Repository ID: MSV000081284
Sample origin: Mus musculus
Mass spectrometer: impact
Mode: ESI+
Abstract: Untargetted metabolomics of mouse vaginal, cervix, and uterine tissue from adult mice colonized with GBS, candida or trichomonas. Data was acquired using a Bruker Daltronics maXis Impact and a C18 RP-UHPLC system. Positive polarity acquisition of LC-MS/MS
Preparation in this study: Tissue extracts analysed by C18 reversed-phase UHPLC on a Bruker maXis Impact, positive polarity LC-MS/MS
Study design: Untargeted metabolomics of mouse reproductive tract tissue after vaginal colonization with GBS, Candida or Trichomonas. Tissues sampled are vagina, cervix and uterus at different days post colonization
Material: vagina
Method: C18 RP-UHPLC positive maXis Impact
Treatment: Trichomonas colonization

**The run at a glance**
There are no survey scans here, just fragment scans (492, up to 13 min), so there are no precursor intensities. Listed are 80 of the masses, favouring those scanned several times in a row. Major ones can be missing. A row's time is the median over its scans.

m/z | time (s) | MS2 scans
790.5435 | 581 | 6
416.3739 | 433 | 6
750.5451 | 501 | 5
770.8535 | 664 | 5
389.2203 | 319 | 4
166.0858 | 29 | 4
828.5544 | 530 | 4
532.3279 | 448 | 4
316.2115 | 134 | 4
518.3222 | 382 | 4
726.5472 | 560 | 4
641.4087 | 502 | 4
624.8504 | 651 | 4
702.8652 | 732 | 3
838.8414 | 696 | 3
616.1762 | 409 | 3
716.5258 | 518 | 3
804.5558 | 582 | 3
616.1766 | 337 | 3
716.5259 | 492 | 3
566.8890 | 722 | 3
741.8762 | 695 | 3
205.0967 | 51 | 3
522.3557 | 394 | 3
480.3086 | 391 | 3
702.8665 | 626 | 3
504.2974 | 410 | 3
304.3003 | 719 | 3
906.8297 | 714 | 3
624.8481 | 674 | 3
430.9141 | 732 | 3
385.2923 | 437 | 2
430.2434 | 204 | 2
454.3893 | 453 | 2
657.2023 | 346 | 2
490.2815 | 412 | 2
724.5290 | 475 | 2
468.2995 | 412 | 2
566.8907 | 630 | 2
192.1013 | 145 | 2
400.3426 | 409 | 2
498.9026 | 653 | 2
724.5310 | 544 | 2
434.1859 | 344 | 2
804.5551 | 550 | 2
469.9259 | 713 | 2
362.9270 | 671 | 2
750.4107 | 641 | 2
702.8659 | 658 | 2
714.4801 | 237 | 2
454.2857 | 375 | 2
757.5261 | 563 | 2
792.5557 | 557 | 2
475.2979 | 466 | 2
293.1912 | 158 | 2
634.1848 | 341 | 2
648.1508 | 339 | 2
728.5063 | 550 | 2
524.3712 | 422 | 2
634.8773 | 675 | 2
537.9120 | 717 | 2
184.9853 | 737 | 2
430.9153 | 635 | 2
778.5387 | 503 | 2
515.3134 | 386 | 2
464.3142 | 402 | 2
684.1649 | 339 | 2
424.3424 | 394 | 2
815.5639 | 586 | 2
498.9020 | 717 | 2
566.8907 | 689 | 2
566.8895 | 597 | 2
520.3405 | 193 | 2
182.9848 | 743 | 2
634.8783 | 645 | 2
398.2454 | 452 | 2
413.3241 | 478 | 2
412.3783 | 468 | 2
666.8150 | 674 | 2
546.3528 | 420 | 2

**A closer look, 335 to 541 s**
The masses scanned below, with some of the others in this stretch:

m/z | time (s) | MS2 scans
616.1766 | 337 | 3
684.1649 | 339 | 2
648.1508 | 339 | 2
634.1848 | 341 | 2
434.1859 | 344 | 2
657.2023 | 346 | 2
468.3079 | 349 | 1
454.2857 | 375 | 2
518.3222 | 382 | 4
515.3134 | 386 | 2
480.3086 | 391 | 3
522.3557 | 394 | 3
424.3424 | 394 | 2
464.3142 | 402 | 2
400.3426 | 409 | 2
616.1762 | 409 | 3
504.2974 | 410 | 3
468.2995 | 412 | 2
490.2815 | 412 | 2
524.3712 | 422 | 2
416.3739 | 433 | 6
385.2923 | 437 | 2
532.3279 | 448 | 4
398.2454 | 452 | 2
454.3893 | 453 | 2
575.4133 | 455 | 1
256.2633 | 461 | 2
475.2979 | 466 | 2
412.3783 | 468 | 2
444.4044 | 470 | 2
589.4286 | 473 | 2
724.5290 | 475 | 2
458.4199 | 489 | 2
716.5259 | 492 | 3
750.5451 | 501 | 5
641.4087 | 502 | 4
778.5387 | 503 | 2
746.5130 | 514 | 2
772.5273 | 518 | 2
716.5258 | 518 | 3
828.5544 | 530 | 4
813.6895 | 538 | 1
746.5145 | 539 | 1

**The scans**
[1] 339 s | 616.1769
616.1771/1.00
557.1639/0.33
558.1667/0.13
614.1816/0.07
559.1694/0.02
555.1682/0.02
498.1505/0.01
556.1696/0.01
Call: Formula only (level 4): ion C33H23FN7O5+; adduct uncertain.

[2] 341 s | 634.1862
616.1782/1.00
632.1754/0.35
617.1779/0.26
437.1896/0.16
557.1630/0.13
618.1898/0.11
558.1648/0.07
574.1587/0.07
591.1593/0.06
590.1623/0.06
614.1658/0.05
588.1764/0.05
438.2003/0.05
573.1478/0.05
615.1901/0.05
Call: Formula only (level 4): C26H31ClF3N5O8, [M+H]+.
Peak assignments:
  574.1587: C25H28ClF3N3O7+ (CH4N2O lost)
  590.1623: C24H28ClF3N5O7+ (C2H4O lost)
  616.1782: C26H30ClF3N5O7+ (H2O lost)

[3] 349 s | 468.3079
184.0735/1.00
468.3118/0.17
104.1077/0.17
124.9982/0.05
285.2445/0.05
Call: Ion formula C22H47NO7P+; adduct and structure open. Estimated probability 1.00. Class: Glycerophospholipids.
Peak assignments:
  104.1077: C5H14NO+
  184.0735: C5H15NO4P+
  468.3118: C22H47NO7P+ (precursor)

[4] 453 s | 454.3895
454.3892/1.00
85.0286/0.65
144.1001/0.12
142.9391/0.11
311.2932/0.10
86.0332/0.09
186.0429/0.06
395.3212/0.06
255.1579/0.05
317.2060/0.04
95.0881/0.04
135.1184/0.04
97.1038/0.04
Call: Ion formula C27H52NO4+; adduct and structure open. A better scan would help confirm this. Estimated probability 0.97.
Peak assignments:
  85.0286: C4H5O2+
  255.1579: C14H23O4+ (C13H29N lost)
  311.2932: C20H39O2+ (C7H13NO2 lost)
  454.3892: C27H52NO4+ (precursor)

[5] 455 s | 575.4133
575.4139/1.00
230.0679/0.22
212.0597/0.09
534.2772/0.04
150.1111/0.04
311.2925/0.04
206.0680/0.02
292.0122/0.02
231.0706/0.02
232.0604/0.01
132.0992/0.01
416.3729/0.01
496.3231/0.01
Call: Best ion formula, uncertain: C29H60NaO9+. This ion alone may not settle the call.

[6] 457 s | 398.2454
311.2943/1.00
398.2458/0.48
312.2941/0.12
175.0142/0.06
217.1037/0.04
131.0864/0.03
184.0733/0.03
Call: Ion formula C26H33NNaO+; adduct and structure open. This ion alone may not settle the call. Some main peaks are unassigned, so the spectrum may be mixed.

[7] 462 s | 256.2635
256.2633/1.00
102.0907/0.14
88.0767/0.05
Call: Ion C16H34NO+, likely [M+H]+ of C16H33NO; structure open. A better scan would help confirm this. Estimated probability 0.84.
Ranked candidates for C16H33NO [M+H]+:
  amylamine-C11:0, CCCCCCCCCCC(=O)NCCCCC: 0.18
  N-(3-methylbutyl)undecanamide, CCCCCCCCCCC(=O)NCCC(C)C: 0.09
  Palmitamide, CCCCCCCCCCCCCCCC(N)=O: 0.04
  N-dodecylbutanamide, CCCCCCCCCCCCNC(=O)CCC: 0.04
  N-tetradecylacetamide, CCCCCCCCCCCCCCNC(C)=O: 0.03
  none of these: 0.62
Peak assignments:
  102.0907: C5H12NO+ (C11H22 lost)
  256.2633: C16H34NO+ (precursor)

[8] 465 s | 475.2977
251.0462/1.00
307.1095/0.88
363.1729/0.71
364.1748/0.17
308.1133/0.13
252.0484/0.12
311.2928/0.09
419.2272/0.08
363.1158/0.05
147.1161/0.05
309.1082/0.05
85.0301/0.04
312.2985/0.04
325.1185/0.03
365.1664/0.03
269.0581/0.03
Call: Ion C28H44O4P+, likely [M+H]+ of C28H43O4P; structure open. Estimated probability 0.89.
Peak assignments:
  147.1161: C11H15+
  251.0462: C12H12O4P+
  307.1095: C16H20O4P+ (C12H24 lost)
  363.1729: C20H28O4P+ (C8H16 lost)

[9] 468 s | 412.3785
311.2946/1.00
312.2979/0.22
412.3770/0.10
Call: Best ion formula, uncertain: C25H50NO3+. Estimated probability 0.74.
Ranked candidates for C25H50NO3 [M]+:
  2-(4-methylmorpholin-4-ium-4-yl)ethyl octadecanoate, CCCCCCCCCCCCCCCCCC(=O)OCC[N+]1(C)CCOCC1: 0.24
  none of these: 0.76
Peak assignments:
  311.2946: C20H39O2+ (C5H11NO lost)
  412.3770: C25H50NO3+ (precursor)

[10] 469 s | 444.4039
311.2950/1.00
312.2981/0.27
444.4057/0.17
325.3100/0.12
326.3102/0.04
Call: Best ion formula, uncertain: C26H54NO4+. Estimated probability 0.68.
Ranked candidates for C26H54NO4 [M]+:
  CCCCCCCCCCCCCCCCCC(=O)OCC[N+](C)(C)CCOCCO (in silico): 0.11
  none of these: 0.89
Peak assignments:
  311.2950: C20H39O2+ (C6H15NO2 lost)
  325.3100: C21H41O2+ (C5H13NO2 lost)
  444.4057: C26H54NO4+ (precursor)

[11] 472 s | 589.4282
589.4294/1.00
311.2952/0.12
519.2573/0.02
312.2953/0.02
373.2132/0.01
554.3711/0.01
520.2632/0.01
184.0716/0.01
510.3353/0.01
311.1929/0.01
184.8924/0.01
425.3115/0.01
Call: Best ion formula, uncertain: C32H61O9+. A better scan would help confirm this. Estimated probability 0.59.
Ranked candidates for C32H62O10 [M+H-H2O]+:
  polysorbate 60, CCCCCCCCCCCCCCCCCC(=O)OCCOCC(OCCO)C1OCC(OCCO)C1OCCO: 0.18
  none of these: 0.82
Peak assignments:
  311.2952: C20H39O2+
  425.3115: C21H45O8+ (C11H16O lost)
  589.4294: C32H61O9+ (precursor)

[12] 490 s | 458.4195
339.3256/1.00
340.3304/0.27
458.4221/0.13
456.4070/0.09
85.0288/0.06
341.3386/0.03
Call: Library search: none. Ranked ion formulas (unconfirmed): C27H56NO4+, score 0.32. Fragments with one fitting formula: 85.0288 C4H5O2+.

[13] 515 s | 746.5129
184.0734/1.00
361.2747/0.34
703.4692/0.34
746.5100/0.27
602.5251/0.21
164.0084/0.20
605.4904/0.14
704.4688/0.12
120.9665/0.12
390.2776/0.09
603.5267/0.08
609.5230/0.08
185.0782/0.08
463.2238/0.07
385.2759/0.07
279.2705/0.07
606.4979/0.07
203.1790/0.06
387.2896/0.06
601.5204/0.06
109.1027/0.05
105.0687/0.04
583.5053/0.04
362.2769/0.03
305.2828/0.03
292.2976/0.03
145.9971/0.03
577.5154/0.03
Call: Best ion formula, uncertain: C41H74NNaO7P+. Estimated probability 0.59.
Peak assignments:
  164.0084: C2H8NNaO4P+
  203.1790: C15H23+
  361.2747: C23H37O3+
  387.2896: C25H39O3+
  463.2238: C23H37NaO6P+
  601.5204: C39H69O4+ (C2H5NNaO3P lost)
  609.5230: C39H70NaO3+ (C2H4NO4P lost)
  703.4692: C39H69NaO7P+ (C2H5N lost)
  746.5100: C41H74NNaO7P+ (precursor)

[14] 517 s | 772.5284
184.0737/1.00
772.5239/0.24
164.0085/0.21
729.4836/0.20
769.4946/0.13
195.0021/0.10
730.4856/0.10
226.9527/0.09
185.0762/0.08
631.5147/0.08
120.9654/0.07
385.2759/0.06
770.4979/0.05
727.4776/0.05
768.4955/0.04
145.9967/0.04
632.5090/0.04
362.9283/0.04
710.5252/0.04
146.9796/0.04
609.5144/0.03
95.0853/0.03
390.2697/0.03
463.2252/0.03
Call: Best ion formula, uncertain: C43H76NNaO7P+. This ion alone may not settle the call. Estimated probability 0.89.
Peak assignments:
  145.9967: C2H6NNaO3P+
  164.0085: C2H8NNaO4P+
  195.0021: C3H9NaO6P+
  729.4836: C41H71NaO7P+ (C2H5N lost)
  772.5239: C43H76NNaO7P+ (precursor)

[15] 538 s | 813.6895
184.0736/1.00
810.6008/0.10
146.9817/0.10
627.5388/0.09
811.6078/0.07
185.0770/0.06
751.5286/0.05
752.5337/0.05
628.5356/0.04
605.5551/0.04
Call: Ion C47H94N2O6P+, likely [M+H]+ of C47H93N2O6P; structure open. Estimated probability 0.93.
Peak assignments:
  184.0736: C5H15NO4P+

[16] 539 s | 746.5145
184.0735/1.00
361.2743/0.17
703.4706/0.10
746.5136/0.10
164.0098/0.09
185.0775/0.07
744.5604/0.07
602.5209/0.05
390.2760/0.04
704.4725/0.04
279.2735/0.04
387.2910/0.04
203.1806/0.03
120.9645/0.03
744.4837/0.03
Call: Best ion formula, uncertain: C41H74NNaO7P+. Estimated probability 0.59.
Peak assignments:
  361.2743: C23H37O3+
  746.5136: C41H74NNaO7P+ (precursor)

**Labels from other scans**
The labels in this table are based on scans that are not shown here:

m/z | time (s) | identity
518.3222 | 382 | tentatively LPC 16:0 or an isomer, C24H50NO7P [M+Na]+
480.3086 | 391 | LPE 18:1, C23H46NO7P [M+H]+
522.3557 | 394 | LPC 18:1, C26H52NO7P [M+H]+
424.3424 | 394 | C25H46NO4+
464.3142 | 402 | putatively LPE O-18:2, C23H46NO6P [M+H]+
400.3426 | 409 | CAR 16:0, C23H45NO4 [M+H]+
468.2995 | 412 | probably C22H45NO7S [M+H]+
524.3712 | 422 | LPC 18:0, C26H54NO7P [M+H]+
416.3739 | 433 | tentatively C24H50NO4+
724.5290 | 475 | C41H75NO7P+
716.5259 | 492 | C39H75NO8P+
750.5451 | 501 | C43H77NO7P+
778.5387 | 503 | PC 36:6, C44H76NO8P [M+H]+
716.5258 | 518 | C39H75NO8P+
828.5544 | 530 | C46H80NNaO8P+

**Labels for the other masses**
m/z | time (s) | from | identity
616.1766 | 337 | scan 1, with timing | C33H23FN7O5+, though it may just be [M+H-H2O]+ of the molecule that gives 634.1848 (C26H31ClF3N5O8)
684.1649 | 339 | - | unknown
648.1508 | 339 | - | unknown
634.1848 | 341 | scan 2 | probably C26H31ClF3N5O8 [M+H]+
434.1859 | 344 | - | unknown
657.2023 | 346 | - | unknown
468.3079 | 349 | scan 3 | C22H47NO7P+
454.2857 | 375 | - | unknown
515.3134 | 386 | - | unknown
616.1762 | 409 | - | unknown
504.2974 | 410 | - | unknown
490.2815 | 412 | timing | probably [M+Na]+ of the molecule that gives 468.2995 (C22H45NO7S)
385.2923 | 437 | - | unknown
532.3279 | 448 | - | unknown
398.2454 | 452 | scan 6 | probably C26H33NNaO+ (the spectrum may be mixed)
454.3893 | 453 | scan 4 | probably C27H52NO4+
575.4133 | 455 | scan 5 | tentatively C29H60NaO9+
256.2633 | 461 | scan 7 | probably C16H33NO [M+H]+
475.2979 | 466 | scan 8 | probably C28H43O4P [M+H]+
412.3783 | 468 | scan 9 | tentatively C25H50NO3+
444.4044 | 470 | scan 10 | tentatively C26H54NO4+
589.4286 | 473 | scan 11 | tentatively C32H61O9+
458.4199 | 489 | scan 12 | unknown
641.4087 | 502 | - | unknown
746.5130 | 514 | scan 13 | tentatively C41H74NNaO7P+
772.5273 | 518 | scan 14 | tentatively C43H76NNaO7P+
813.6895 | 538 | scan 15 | probably C47H93N2O6P [M+H]+
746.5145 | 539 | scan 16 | tentatively C41H74NNaO7P+

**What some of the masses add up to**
- At 412 s, 2 masses probably come from one molecule, C22H45NO7S: 468.2995 [M+H]+ and 490.2815 [M+Na]+.